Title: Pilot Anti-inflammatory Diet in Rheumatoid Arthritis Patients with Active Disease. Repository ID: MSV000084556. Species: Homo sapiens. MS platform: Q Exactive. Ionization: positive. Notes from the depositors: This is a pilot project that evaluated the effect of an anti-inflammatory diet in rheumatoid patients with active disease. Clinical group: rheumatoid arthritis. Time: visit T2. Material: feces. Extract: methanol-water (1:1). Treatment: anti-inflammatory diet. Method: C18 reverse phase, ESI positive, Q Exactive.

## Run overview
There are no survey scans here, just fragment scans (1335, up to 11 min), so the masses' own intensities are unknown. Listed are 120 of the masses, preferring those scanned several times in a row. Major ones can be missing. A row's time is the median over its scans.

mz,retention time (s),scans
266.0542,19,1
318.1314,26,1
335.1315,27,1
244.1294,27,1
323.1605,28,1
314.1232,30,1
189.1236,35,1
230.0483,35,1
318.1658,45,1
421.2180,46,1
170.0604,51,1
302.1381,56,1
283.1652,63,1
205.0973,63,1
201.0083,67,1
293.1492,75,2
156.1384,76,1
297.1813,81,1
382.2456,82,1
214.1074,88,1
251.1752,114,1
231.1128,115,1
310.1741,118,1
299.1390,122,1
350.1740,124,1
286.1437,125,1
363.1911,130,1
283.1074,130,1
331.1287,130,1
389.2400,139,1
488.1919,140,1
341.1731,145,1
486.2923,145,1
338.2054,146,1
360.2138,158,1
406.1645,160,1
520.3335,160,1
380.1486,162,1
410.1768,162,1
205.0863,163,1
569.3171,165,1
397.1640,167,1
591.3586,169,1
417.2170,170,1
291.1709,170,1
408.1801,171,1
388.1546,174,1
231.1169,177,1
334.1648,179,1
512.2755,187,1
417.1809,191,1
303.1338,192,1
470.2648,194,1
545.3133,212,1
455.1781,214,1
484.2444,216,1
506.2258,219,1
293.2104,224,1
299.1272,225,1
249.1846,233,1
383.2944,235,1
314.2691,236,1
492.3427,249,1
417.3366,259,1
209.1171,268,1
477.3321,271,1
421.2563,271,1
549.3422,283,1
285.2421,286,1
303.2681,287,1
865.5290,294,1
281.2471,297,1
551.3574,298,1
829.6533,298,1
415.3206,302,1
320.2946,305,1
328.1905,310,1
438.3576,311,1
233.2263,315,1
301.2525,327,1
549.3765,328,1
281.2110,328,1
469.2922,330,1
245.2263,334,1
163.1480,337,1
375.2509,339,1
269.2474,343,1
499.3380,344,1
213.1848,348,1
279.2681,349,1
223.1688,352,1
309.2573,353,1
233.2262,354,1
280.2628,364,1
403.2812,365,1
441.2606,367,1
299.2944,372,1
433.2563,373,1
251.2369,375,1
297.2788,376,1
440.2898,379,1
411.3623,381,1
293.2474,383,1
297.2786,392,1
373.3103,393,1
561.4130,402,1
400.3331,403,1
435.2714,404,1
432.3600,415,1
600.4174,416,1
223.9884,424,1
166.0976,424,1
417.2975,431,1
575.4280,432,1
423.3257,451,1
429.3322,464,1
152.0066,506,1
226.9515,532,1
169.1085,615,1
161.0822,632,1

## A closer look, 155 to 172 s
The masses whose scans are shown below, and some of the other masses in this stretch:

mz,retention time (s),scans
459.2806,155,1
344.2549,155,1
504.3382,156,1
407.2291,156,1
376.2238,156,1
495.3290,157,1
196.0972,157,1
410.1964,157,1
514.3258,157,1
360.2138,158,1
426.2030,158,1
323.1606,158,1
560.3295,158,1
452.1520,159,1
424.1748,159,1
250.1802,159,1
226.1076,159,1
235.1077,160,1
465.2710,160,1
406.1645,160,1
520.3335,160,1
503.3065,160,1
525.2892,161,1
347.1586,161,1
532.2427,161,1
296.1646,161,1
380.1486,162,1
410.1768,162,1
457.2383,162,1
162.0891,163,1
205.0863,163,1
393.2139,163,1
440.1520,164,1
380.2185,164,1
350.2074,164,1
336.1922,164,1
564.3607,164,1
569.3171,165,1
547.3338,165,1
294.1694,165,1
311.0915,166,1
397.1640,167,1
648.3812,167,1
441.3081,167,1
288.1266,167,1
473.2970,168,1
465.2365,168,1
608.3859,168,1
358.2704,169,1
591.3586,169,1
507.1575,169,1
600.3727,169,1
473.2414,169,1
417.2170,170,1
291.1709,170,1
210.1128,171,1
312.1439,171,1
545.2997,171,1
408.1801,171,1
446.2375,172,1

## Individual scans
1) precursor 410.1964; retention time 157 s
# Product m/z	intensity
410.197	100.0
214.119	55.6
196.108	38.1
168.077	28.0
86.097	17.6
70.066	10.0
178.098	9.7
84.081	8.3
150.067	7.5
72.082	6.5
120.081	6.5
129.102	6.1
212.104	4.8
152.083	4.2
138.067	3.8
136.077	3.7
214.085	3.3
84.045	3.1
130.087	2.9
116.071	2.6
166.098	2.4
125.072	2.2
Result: Best ion formula, uncertain: C16H32N3O7S+. Another ion of the same compound would help confirm this.
Assigned peaks:
- m/z 70.066 C4H8N+
- m/z 72.082 C4H10N+
- m/z 84.045 C4H6NO+
- m/z 84.081 C5H10N+
- m/z 86.097 C5H12N+
- m/z 116.071 C5H10NO2+
- m/z 120.081 C8H10N+
- m/z 125.072 C6H9N2O+
- m/z 129.102 C6H13N2O+
- m/z 130.087 C6H12NO2+
- m/z 136.077 C8H10NO+
- m/z 138.067 C6H8N3O+
- m/z 150.067 C7H8N3O+
- m/z 152.083 C7H10N3O+
- m/z 166.098 C8H12N3O+
- m/z 168.077 C7H10N3O2+
- m/z 178.098 C9H12N3O+
- m/z 196.108 C9H14N3O2+
- m/z 212.104 C9H14N3O3+
- m/z 214.119 C9H16N3O3+ loss of C7H16O4S
- m/z 410.197 C16H32N3O7S+ (precursor)

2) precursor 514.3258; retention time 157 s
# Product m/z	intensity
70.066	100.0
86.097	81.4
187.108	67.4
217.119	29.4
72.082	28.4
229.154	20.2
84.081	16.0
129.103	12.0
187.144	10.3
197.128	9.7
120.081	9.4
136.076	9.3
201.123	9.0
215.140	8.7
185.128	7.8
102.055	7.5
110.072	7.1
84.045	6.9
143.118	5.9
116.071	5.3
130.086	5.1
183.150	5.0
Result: Best ion formula, uncertain: C24H44N5O7+.
Assigned peaks:
- m/z 70.066 C4H8N+
- m/z 72.082 C4H10N+
- m/z 84.045 C4H6NO+
- m/z 84.081 C5H10N+
- m/z 86.097 C5H12N+
- m/z 102.055 C4H8NO2+
- m/z 110.072 C5H8N3+
- m/z 116.071 C5H10NO2+
- m/z 120.081 C8H10N+
- m/z 129.103 C6H13N2O+
- m/z 130.086 C6H12NO2+
- m/z 136.076 C8H10NO+
- m/z 143.118 C7H15N2O+
- m/z 183.150 C10H19N2O+
- m/z 185.128 C9H17N2O2+
- m/z 187.108 C8H15N2O3+
- m/z 187.144 C9H19N2O2+
- m/z 197.128 C10H17N2O2+
- m/z 201.123 C9H17N2O3+
- m/z 215.140 C10H19N2O3+
- m/z 217.119 C9H17N2O4+
- m/z 229.154 C11H21N2O3+

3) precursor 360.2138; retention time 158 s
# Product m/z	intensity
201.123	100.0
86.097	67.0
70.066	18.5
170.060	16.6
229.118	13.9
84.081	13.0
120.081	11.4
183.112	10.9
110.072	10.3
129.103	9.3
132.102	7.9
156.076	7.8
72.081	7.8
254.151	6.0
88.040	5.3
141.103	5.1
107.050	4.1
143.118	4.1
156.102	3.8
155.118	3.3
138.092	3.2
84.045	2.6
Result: Likely formula C16H29N3O6 ([M+H]+, ion C16H30N3O6+).
Candidates for C16H29N3O6 [M+H]+, with the chance of each:
- Ile-Asp-Ile, CCC(C)C(N)C(=O)NC(CC(=O)O)C(=O)NC(C(=O)O)C(C)CC (0.11)
- Leu-Asp-Leu, CC(C)CC(N)C(=O)NC(CC(=O)O)C(=O)NC(CC(C)C)C(=O)O (0.08)
- Leu-Asp-Ile, CCC(C)C(NC(=O)C(CC(=O)O)NC(=O)C(N)CC(C)C)C(=O)O (0.07)
- Ile-Asp-Leu, CCC(C)C(N)C(=O)NC(CC(=O)O)C(=O)NC(CC(C)C)C(=O)O (0.06)
- not listed (0.68)
Assigned peaks:
- m/z 70.066 C4H8N+
- m/z 72.081 C4H10N+
- m/z 84.081 C5H10N+
- m/z 86.097 C5H12N+
- m/z 88.040 C3H6NO2+
- m/z 107.050 C7H7O+
- m/z 110.072 C5H8N3+
- m/z 120.081 C8H10N+
- m/z 129.103 C6H13N2O+
- m/z 132.102 C6H14NO2+
- m/z 141.103 C7H13N2O+
- m/z 143.118 C7H15N2O+
- m/z 156.076 C6H10N3O2+
- m/z 170.060 C11H8NO+
- m/z 183.112 C9H15N2O2+ loss of C7H15NO4
- m/z 201.123 C9H17N2O3+ loss of C7H13NO3
- m/z 229.118 C10H17N2O4+ loss of C6H13NO2
- m/z 254.151 C12H20N3O3+ loss of C4H10O3

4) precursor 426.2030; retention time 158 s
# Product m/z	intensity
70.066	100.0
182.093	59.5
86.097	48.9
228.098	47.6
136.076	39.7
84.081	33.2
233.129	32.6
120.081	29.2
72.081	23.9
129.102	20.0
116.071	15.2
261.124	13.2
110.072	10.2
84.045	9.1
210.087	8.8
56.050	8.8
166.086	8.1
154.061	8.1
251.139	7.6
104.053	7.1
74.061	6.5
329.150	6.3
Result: Small ions: 154.061 C6H8N3O2+, 136.076 C8H10NO+, 129.102 C6H13N2O+, 120.081 C8H10N+, 116.071 C5H10NO2+, 110.072 C5H8N3+, 86.097 C5H12N+, 84.081 C5H10N+, 84.045 C4H6NO+, 74.061 C3H8NO+, 72.081 C4H10N+, 70.066 C4H8N+. Commonly read as 136.076 (tyrosine immonium), 120.081 (phenylalanine immonium), 86.097 (leucine or isoleucine immonium), though other structures fit. Formula candidates: C23H28N3O5+ 0.15.

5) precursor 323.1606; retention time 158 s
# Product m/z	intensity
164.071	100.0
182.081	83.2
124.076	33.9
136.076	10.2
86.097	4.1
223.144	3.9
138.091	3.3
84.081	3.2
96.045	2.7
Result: Best ion formula, uncertain: C16H23N2O5+.
Assigned peaks:
- m/z 86.097 C5H12N+
- m/z 124.076 C7H10NO+ loss of C9H13NO4
- m/z 136.076 C8H10NO+ loss of C8H13NO4
- m/z 164.071 C9H10NO2+ loss of C7H13NO3
- m/z 182.081 C9H12NO3+ loss of C7H11NO2

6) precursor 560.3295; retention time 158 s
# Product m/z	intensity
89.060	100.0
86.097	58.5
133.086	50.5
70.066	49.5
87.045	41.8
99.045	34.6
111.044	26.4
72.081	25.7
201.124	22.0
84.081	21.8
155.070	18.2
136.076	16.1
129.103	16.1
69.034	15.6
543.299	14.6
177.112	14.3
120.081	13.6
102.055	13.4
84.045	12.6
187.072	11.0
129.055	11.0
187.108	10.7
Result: The ion is C24H50NO13+. This scan alone may not settle the call.
Assigned peaks:
- m/z 69.034 C4H5O+
- m/z 87.045 C4H7O2+
- m/z 89.060 C4H9O2+
- m/z 99.045 C5H7O2+
- m/z 111.044 C6H7O2+
- m/z 129.055 C6H9O3+
- m/z 133.086 C6H13O3+
- m/z 155.070 C8H11O3+
- m/z 177.112 C8H17O4+

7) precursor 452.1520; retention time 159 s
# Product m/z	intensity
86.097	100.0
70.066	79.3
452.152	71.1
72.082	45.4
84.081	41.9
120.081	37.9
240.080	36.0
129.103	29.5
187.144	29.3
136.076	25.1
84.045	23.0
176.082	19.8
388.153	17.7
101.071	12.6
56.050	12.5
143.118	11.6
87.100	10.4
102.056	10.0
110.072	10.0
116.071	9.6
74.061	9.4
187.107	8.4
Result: Small ions: 143.118 C7H15N2O+, 129.103 C6H13N2O+, 120.081 C8H10N+, 116.071 C5H10NO2+, 102.056 C4H8NO2+, 101.071 C4H9N2O+, 86.097 C5H12N+, 84.081 C5H10N+, 84.045 C4H6NO+, 74.061 C3H8NO+, 72.082 C4H10N+, 70.066 C4H8N+. Commonly read as 120.081 (phenylalanine immonium), 86.097 (leucine or isoleucine immonium), 84.081 (lysine or pipecolate immonium), though other structures fit. Formula candidates: C17H30N3O7S2+ 0.21.

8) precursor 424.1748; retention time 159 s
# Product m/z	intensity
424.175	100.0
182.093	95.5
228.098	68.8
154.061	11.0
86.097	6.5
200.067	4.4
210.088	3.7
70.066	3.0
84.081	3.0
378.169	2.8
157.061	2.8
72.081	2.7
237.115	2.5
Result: Small ions: 154.061 C6H8N3O2+, 86.097 C5H12N+. Formula candidates: C16H30N3O8S+ 0.30.

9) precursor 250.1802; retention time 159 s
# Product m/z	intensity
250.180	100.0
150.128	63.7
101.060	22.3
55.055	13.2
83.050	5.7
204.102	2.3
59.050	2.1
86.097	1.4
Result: The ion is C15H24NO2+.
Assigned peaks:
- m/z 55.055 C4H7+ loss of C11H17NO2
- m/z 83.050 C5H7O+ loss of C10H17NO
- m/z 101.060 C5H9O2+ loss of C10H15N
- m/z 150.128 C10H16N+ loss of C5H8O2
- m/z 250.180 C15H24NO2+ (precursor)

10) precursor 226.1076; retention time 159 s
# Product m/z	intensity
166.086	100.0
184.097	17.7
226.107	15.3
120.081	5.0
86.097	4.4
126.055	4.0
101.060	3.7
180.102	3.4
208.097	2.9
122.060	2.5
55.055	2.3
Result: The ion is C11H16NO4+.
Assigned peaks:
- m/z 86.097 C5H12N+ loss of C6H4O4
- m/z 120.081 C8H10N+ loss of C3H6O4
- m/z 166.086 C9H12NO2+ loss of C2H4O2
- m/z 184.097 C9H14NO3+ loss of C2H2O
- m/z 226.107 C11H16NO4+ (precursor)

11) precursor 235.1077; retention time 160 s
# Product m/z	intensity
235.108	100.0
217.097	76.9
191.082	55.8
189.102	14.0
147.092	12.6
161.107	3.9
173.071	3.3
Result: The ion is C12H15N2O3+.
Assigned peaks:
- m/z 147.092 C9H11N2+ loss of C3H4O3
- m/z 161.107 C10H13N2+ loss of C2H2O3
- m/z 173.071 C10H9N2O+ loss of C2H6O2
- m/z 189.102 C11H13N2O+ loss of CH2O2
- m/z 191.082 C10H11N2O2+ loss of C2H4O
- m/z 217.097 C12H13N2O2+ loss of H2O
- m/z 235.108 C12H15N2O3+ (precursor)

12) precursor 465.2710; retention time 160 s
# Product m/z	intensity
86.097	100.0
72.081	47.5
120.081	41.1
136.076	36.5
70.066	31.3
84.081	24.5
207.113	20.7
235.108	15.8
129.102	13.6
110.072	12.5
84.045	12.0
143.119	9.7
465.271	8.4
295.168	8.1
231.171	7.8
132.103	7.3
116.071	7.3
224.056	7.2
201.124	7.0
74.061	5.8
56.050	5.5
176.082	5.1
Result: Likely formula C23H36N4O6 ([M+H]+, ion C23H37N4O6+).
Assigned peaks:
- m/z 56.050 C3H6N+
- m/z 70.066 C4H8N+
- m/z 72.081 C4H10N+
- m/z 74.061 C3H8NO+
- m/z 84.045 C4H6NO+
- m/z 84.081 C5H10N+
- m/z 86.097 C5H12N+
- m/z 110.072 C5H8N3+
- m/z 116.071 C5H10NO2+
- m/z 120.081 C8H10N+
- m/z 129.102 C6H13N2O+
- m/z 132.103 C6H14NO2+
- m/z 136.076 C8H10NO+
- m/z 143.119 C7H15N2O+
- m/z 176.082 C9H10N3O+
- m/z 201.124 C9H17N2O3+
- m/z 207.113 C11H15N2O2+
- m/z 224.056 C10H10NO5+
- m/z 231.171 C11H23N2O3+
- m/z 235.108 C12H15N2O3+
- m/z 465.271 C23H37N4O6+ (precursor)

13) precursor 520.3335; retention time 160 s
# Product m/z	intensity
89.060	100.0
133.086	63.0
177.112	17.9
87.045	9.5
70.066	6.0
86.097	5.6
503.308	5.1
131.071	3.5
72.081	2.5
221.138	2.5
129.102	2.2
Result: The ion is C22H50NO12+.
Assigned peaks:
- m/z 87.045 C4H7O2+
- m/z 89.060 C4H9O2+
- m/z 133.086 C6H13O3+
- m/z 177.112 C8H17O4+
- m/z 503.308 C22H47O12+ loss of NH3

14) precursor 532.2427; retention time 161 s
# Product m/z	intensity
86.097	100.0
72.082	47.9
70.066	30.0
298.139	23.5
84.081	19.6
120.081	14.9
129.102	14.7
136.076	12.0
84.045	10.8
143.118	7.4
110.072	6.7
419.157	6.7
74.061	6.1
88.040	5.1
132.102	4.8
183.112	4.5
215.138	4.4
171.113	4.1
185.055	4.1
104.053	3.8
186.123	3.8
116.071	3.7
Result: Small ions: 136.076 C8H10NO+, 129.102 C6H13N2O+, 120.081 C8H10N+, 110.072 C5H8N3+, 88.040 C3H6NO2+, 86.097 C5H12N+, 84.081 C5H10N+, 84.045 C4H6NO+, 74.061 C3H8NO+, 72.082 C4H10N+, 70.066 C4H8N+. Commonly read as 86.097 (leucine or isoleucine immonium), 84.081 (lysine or pipecolate immonium), 70.066 (proline immonium), though other structures fit.

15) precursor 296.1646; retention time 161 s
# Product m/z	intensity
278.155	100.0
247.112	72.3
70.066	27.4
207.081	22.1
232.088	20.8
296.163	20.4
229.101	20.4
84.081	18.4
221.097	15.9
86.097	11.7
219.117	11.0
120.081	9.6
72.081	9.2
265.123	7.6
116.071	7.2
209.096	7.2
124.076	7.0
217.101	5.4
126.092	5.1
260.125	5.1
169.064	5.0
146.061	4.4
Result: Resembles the [M+H]+ spectrum of E-10-Hydroxynortriptyline (CNCCC=C1c2ccccc2CC(O)c2ccccc21, m/z 280.1696); the precursor differs by +O. 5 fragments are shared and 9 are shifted. Likely C19H21NO2, observed as [M+H]+. Treat the relationship as a lead only.
Assigned peaks:
- m/z 70.066 C4H8N+
- m/z 84.081 C5H10N+
- m/z 169.064 C12H9O+ loss of C7H13NO
- m/z 207.081 C15H11O+ loss of C4H11NO
- m/z 209.096 C15H13O+ loss of C4H9NO
- m/z 219.117 C17H15+ loss of C2H7NO2
- m/z 221.097 C16H13O+ loss of C3H9NO
- m/z 229.101 C18H13+
- m/z 247.112 C18H15O+
- m/z 278.155 C19H20NO+ loss of H2O
- m/z 296.163 C19H22NO2+ (precursor)

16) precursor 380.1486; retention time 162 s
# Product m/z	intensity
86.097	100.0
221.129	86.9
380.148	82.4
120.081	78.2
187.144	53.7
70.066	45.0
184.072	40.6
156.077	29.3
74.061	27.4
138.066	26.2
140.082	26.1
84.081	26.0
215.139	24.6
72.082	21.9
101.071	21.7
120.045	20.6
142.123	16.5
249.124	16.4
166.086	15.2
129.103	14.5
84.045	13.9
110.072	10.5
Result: Small ions: 156.077 C6H10N3O2+, 142.123 C8H16NO+, 140.082 C6H10N3O+, 129.103 C6H13N2O+, 120.081 C8H10N+, 101.071 C4H9N2O+, 86.097 C5H12N+, 84.081 C5H10N+, 84.045 C4H6NO+, 74.061 C3H8NO+, 72.082 C4H10N+, 70.066 C4H8N+. Commonly read as 120.081 (phenylalanine immonium), 84.081 (lysine or pipecolate immonium), 70.066 (proline immonium), though other structures fit. Formula candidates: C14H26N3O7S+ 0.21.

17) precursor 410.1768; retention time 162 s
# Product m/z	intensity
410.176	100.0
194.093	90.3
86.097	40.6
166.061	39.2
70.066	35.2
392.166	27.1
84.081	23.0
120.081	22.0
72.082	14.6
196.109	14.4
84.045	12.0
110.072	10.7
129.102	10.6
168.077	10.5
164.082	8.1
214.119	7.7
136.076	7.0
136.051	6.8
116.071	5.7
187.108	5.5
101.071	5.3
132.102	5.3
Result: Best ion formula, uncertain: C15H28N3O10+.
Assigned peaks:
- m/z 70.066 C4H8N+
- m/z 72.082 C4H10N+
- m/z 84.045 C4H6NO+
- m/z 84.081 C5H10N+
- m/z 86.097 C5H12N+
- m/z 101.071 C4H9N2O+
- m/z 110.072 C5H8N3+
- m/z 116.071 C5H10NO2+
- m/z 120.081 C8H10N+
- m/z 129.102 C6H13N2O+
- m/z 132.102 C6H14NO2+
- m/z 136.051 C6H6N3O+
- m/z 136.076 C8H10NO+
- m/z 164.082 C8H10N3O+
- m/z 166.061 C7H8N3O2+
- m/z 168.077 C7H10N3O2+
- m/z 187.108 C8H15N2O3+
- m/z 194.093 C9H12N3O2+
- m/z 196.109 C9H14N3O2+
- m/z 214.119 C9H16N3O3+ loss of C6H12O7
- m/z 392.166 C15H26N3O9+ loss of H2O
- m/z 410.176 C15H28N3O10+ (precursor)

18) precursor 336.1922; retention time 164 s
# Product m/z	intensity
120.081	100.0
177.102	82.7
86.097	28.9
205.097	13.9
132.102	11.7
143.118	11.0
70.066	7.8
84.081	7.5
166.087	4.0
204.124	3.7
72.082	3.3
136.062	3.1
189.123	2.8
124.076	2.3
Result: Likely formula C17H25N3O4 ([M+H]+, ion C17H26N3O4+).
Candidates for C17H25N3O4 [M+H]+, with the chance of each:
- Gly-Phe-Leu, CC(C)CC(NC(=O)C(Cc1ccccc1)NC(=O)CN)C(=O)O (0.20)
- Gly-Phe-Ile, CCC(C)C(NC(=O)C(Cc1ccccc1)NC(=O)CN)C(=O)O (0.06)
- Phe-Gly-Leu, CC(C)CC(NC(=O)CNC(=O)C(N)Cc1ccccc1)C(=O)O (0.03)
- not listed (0.71)
Assigned peaks:
- m/z 70.066 C4H8N+
- m/z 84.081 C5H10N+
- m/z 86.097 C5H12N+
- m/z 120.081 C8H10N+
- m/z 132.102 C6H14NO2+
- m/z 143.118 C7H15N2O+ loss of C10H11NO3
- m/z 166.087 C9H12NO2+ loss of C8H14N2O2
- m/z 177.102 C10H13N2O+ loss of C7H13NO3
- m/z 205.097 C11H13N2O2+ loss of C6H13NO2

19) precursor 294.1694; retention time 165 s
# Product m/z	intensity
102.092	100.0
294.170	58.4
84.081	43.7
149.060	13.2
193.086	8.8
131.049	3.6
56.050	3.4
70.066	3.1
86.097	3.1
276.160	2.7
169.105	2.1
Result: The ion is C16H24NO4+.
Assigned peaks:
- m/z 84.081 C5H10N+
- m/z 102.092 C5H12NO+ loss of C11H12O3
- m/z 149.060 C9H9O2+ loss of C7H15NO2
- m/z 193.086 C11H13O3+ loss of C5H11NO
- m/z 294.170 C16H24NO4+ (precursor)

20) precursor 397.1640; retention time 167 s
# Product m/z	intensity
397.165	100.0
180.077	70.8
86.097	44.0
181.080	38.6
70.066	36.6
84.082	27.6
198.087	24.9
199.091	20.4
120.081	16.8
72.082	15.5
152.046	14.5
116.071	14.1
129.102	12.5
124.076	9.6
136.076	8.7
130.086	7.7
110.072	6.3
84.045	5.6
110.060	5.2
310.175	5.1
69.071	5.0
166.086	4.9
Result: Small ions: 152.046 C6H6N3O2+, 136.076 C8H10NO+, 129.102 C6H13N2O+, 124.076 C7H10NO+, 120.081 C8H10N+, 116.071 C5H10NO2+, 110.060 C6H8NO+, 86.097 C5H12N+, 84.082 C5H10N+, 84.045 C4H6NO+, 72.082 C4H10N+, 70.066 C4H8N+, 69.071 C5H9+. Commonly read as 120.081 (phenylalanine immonium), 86.097 (leucine or isoleucine immonium), 84.082 (lysine or pipecolate immonium), though other structures fit.

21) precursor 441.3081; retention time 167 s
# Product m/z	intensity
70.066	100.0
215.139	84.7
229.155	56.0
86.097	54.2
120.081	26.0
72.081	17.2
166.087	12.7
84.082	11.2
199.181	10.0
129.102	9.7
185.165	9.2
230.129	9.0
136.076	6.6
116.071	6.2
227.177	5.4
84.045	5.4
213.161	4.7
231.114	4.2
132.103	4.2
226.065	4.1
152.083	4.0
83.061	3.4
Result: Likely formula C22H40N4O5 ([M+H]+, ion C22H41N4O5+).
Assigned peaks:
- m/z 70.066 C4H8N+
- m/z 72.081 C4H10N+
- m/z 84.045 C4H6NO+
- m/z 84.082 C5H10N+
- m/z 86.097 C5H12N+
- m/z 116.071 C5H10NO2+
- m/z 120.081 C8H10N+
- m/z 129.102 C6H13N2O+
- m/z 132.103 C6H14NO2+
- m/z 136.076 C8H10NO+
- m/z 152.083 C7H10N3O+
- m/z 166.087 C9H12NO2+
- m/z 185.165 C10H21N2O+
- m/z 199.181 C11H23N2O+
- m/z 213.161 C11H21N2O2+
- m/z 215.139 C10H19N2O3+
- m/z 227.177 C12H23N2O2+
- m/z 229.155 C11H21N2O3+
- m/z 230.129 C13H16N3O+

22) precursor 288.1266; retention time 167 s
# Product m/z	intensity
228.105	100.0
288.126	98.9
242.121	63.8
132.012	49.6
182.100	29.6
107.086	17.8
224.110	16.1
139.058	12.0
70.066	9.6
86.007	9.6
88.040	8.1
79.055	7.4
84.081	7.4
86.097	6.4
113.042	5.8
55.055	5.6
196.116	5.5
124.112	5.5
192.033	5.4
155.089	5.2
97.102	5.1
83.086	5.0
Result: Likely formula C13H21NO4S ([M+H]+, ion C13H22NO4S+). Class: Carboxylic acids and derivatives.
Assigned peaks:
- m/z 55.055 C4H7+
- m/z 70.066 C4H8N+
- m/z 79.055 C6H7+
- m/z 83.086 C6H11+
- m/z 84.081 C5H10N+
- m/z 86.007 C3H4NS+
- m/z 86.097 C5H12N+
- m/z 88.040 C3H6NO2+
- m/z 97.102 C7H13+ loss of C6H9NO4S
- m/z 107.086 C8H11+ loss of C5H11NO4S
- m/z 113.042 C6H9S+ loss of C7H13NO4
- m/z 124.112 C8H14N+ loss of C5H8O4S
- m/z 132.012 C4H6NO2S+ loss of C9H16O2
- m/z 139.058 C8H11S+ loss of C5H11NO4
- m/z 155.089 C9H15S+ loss of C4H7NO4
- m/z 182.100 C10H16NS+ loss of C3H6O4
- m/z 192.033 C6H10NO4S+ loss of C7H12
- m/z 196.116 C11H18NS+ loss of C2H4O4
- m/z 224.110 C12H18NOS+ loss of CH2O2 + H2O
- m/z 228.105 C11H18NO2S+ loss of C2H4O2
- m/z 242.121 C12H20NO2S+ loss of CH2O2
- m/z 288.126 C13H22NO4S+ (precursor)

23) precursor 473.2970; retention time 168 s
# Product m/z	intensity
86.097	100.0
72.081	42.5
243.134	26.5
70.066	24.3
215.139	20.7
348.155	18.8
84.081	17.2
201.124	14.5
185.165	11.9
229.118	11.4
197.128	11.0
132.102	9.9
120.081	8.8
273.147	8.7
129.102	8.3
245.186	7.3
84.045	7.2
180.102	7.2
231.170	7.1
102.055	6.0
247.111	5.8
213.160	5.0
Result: Likely formula C22H40N4O7 ([M+H]+, ion C22H41N4O7+).
Assigned peaks:
- m/z 70.066 C4H8N+
- m/z 72.081 C4H10N+
- m/z 84.045 C4H6NO+
- m/z 84.081 C5H10N+
- m/z 86.097 C5H12N+
- m/z 102.055 C4H8NO2+
- m/z 120.081 C8H10N+
- m/z 129.102 C6H13N2O+
- m/z 132.102 C6H14NO2+
- m/z 180.102 C10H14NO2+
- m/z 185.165 C10H21N2O+
- m/z 197.128 C10H17N2O2+
- m/z 201.124 C9H17N2O3+
- m/z 213.160 C11H21N2O2+
- m/z 215.139 C10H19N2O3+
- m/z 229.118 C10H17N2O4+
- m/z 231.170 C11H23N2O3+
- m/z 243.134 C11H19N2O4+
- m/z 245.186 C12H25N2O3+

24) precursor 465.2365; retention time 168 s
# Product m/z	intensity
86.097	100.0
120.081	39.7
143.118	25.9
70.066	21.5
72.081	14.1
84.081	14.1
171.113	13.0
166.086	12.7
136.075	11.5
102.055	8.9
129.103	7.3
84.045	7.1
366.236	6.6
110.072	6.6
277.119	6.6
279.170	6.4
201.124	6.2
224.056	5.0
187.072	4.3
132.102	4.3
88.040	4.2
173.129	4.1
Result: Likely formula C22H32N4O7 ([M+H]+, ion C22H33N4O7+). Class: Polypeptides.
Assigned peaks:
- m/z 70.066 C4H8N+
- m/z 72.081 C4H10N+
- m/z 84.045 C4H6NO+
- m/z 84.081 C5H10N+
- m/z 86.097 C5H12N+
- m/z 88.040 C3H6NO2+
- m/z 102.055 C4H8NO2+
- m/z 110.072 C5H8N3+
- m/z 120.081 C8H10N+
- m/z 129.103 C6H13N2O+
- m/z 132.102 C6H14NO2+
- m/z 136.075 C8H10NO+
- m/z 143.118 C7H15N2O+
- m/z 166.086 C9H12NO2+
- m/z 171.113 C8H15N2O2+
- m/z 173.129 C8H17N2O2+
- m/z 187.072 C7H11N2O4+
- m/z 201.124 C9H17N2O3+
- m/z 224.056 C10H10NO5+
- m/z 277.119 C14H17N2O4+ loss of C8H16N2O3
- m/z 279.170 C15H23N2O3+ loss of C7H10N2O4

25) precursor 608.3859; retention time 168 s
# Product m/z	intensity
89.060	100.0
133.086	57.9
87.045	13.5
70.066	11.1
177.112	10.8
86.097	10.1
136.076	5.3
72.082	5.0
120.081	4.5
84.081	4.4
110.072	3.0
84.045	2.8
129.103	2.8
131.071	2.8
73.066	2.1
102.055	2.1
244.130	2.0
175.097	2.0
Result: The ion is C26H58NO14+. Class: Organooxygen compounds.
Assigned peaks:
- m/z 87.045 C4H7O2+
- m/z 89.060 C4H9O2+
- m/z 133.086 C6H13O3+
- m/z 177.112 C8H17O4+

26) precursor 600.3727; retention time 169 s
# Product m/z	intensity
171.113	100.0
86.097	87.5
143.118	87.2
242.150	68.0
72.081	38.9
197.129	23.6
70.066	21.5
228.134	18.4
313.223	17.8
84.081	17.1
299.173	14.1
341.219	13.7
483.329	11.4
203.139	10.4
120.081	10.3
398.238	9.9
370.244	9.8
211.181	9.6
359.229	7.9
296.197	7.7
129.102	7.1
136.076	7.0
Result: Likely formula C27H49N7O8 ([M+H]+, ion C27H50N7O8+).
Assigned peaks:
- m/z 70.066 C4H8N+
- m/z 72.081 C4H10N+
- m/z 84.081 C5H10N+
- m/z 86.097 C5H12N+
- m/z 120.081 C8H10N+
- m/z 129.102 C6H13N2O+
- m/z 136.076 C8H10NO+
- m/z 143.118 C7H15N2O+
- m/z 171.113 C8H15N2O2+
- m/z 197.129 C10H17N2O2+
- m/z 203.139 C9H19N2O3+
- m/z 211.181 C12H23N2O+
- m/z 228.134 C10H18N3O3+
- m/z 242.150 C11H20N3O3+
- m/z 296.197 C15H26N3O3+
- m/z 299.173 C13H23N4O4+
- m/z 313.223 C15H29N4O3+
- m/z 359.229 C16H31N4O5+
- m/z 483.329 C23H43N6O5+ loss of C4H7NO3

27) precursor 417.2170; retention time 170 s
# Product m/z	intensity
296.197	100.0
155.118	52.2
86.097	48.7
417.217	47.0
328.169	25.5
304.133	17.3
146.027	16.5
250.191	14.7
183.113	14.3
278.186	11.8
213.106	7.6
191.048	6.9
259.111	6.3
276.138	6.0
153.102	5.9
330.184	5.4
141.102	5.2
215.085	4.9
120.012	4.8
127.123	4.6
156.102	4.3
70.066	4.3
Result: The ion is C18H33N4O5S+.
Assigned peaks:
- m/z 70.066 C4H8N+
- m/z 86.097 C5H12N+
- m/z 120.012 C3H6NO2S+
- m/z 127.123 C7H15N2+
- m/z 141.102 C7H13N2O+
- m/z 146.027 C5H8NO2S+
- m/z 153.102 C8H13N2O+
- m/z 155.118 C8H15N2O+
- m/z 156.102 C8H14NO2+
- m/z 183.113 C9H15N2O2+
- m/z 191.048 C6H11N2O3S+
- m/z 213.106 C10H17N2OS+
- m/z 215.085 C9H15N2O2S+
- m/z 250.191 C14H24N3O+ loss of C4H9NO4S
- m/z 259.111 C11H19N2O3S+ loss of C7H14N2O2
- m/z 276.138 C11H22N3O3S+ loss of C7H11NO2
- m/z 278.186 C15H24N3O2+ loss of C3H9NO3S
- m/z 296.197 C15H26N3O3+ loss of C3H7NO2S
- m/z 304.133 C12H22N3O4S+ loss of C6H11NO
- m/z 328.169 C15H26N3O3S+ loss of C3H7NO2
- m/z 330.184 C15H28N3O3S+ loss of C3H5NO2
- m/z 417.217 C18H33N4O5S+ (precursor)

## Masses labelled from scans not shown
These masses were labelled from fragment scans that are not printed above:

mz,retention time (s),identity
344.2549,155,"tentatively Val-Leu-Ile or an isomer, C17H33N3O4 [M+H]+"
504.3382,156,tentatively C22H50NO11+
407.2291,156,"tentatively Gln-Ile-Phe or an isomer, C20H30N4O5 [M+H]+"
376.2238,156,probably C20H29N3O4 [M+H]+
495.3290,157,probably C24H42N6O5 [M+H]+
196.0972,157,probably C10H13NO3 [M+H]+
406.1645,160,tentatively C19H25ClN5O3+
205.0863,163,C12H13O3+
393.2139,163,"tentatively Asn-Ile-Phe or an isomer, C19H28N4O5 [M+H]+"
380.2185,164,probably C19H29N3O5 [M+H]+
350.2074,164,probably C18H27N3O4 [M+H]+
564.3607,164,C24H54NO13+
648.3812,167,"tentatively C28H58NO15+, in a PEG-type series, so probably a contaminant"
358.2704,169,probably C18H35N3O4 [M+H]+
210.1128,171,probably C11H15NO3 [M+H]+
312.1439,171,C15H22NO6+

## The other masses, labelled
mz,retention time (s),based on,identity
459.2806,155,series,"probably a PEG-type polymer or detergent, one of a series 44.026 Da apart in neutral mass"
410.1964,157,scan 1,tentatively C16H32N3O7S+
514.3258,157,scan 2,tentatively C24H44N5O7+
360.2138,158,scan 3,probably C16H29N3O6 [M+H]+
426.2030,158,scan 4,unlabelled
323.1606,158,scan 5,tentatively C16H23N2O5+
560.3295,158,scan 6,"probably C24H50NO13+, in a PEG-type series, so probably a contaminant"
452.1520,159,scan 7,unlabelled
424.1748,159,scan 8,unlabelled
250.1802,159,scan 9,C15H24NO2+
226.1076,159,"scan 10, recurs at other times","C11H16NO4+ (perhaps background, or a peak's tail)"
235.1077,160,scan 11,C12H15N2O3+
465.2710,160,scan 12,probably C23H36N4O6 [M+H]+
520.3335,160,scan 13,C22H50NO12+
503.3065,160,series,"probably a PEG-type polymer or detergent, one of a series 44.026 Da apart in neutral mass"
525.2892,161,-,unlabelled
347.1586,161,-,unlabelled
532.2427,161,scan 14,unlabelled
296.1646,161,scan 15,probably C19H21NO2 [M+H]+
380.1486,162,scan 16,unlabelled
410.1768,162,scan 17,tentatively C15H28N3O10+
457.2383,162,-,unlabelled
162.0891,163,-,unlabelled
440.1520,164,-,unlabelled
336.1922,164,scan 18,probably C17H25N3O4 [M+H]+
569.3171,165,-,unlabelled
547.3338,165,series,"probably a PEG-type polymer or detergent, one of a series 44.026 Da apart in neutral mass"
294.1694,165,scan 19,C16H24NO4+
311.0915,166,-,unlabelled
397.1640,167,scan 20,unlabelled
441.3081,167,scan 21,probably C22H40N4O5 [M+H]+
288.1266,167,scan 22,probably C13H21NO4S [M+H]+
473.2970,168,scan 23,probably C22H40N4O7 [M+H]+
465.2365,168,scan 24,probably C22H32N4O7 [M+H]+
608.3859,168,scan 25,C26H58NO14+
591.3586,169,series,"probably a PEG-type polymer or detergent, one of a series 44.026 Da apart in neutral mass"
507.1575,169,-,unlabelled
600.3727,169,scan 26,probably C27H49N7O8 [M+H]+
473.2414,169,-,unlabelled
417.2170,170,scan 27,C18H33N4O5S+
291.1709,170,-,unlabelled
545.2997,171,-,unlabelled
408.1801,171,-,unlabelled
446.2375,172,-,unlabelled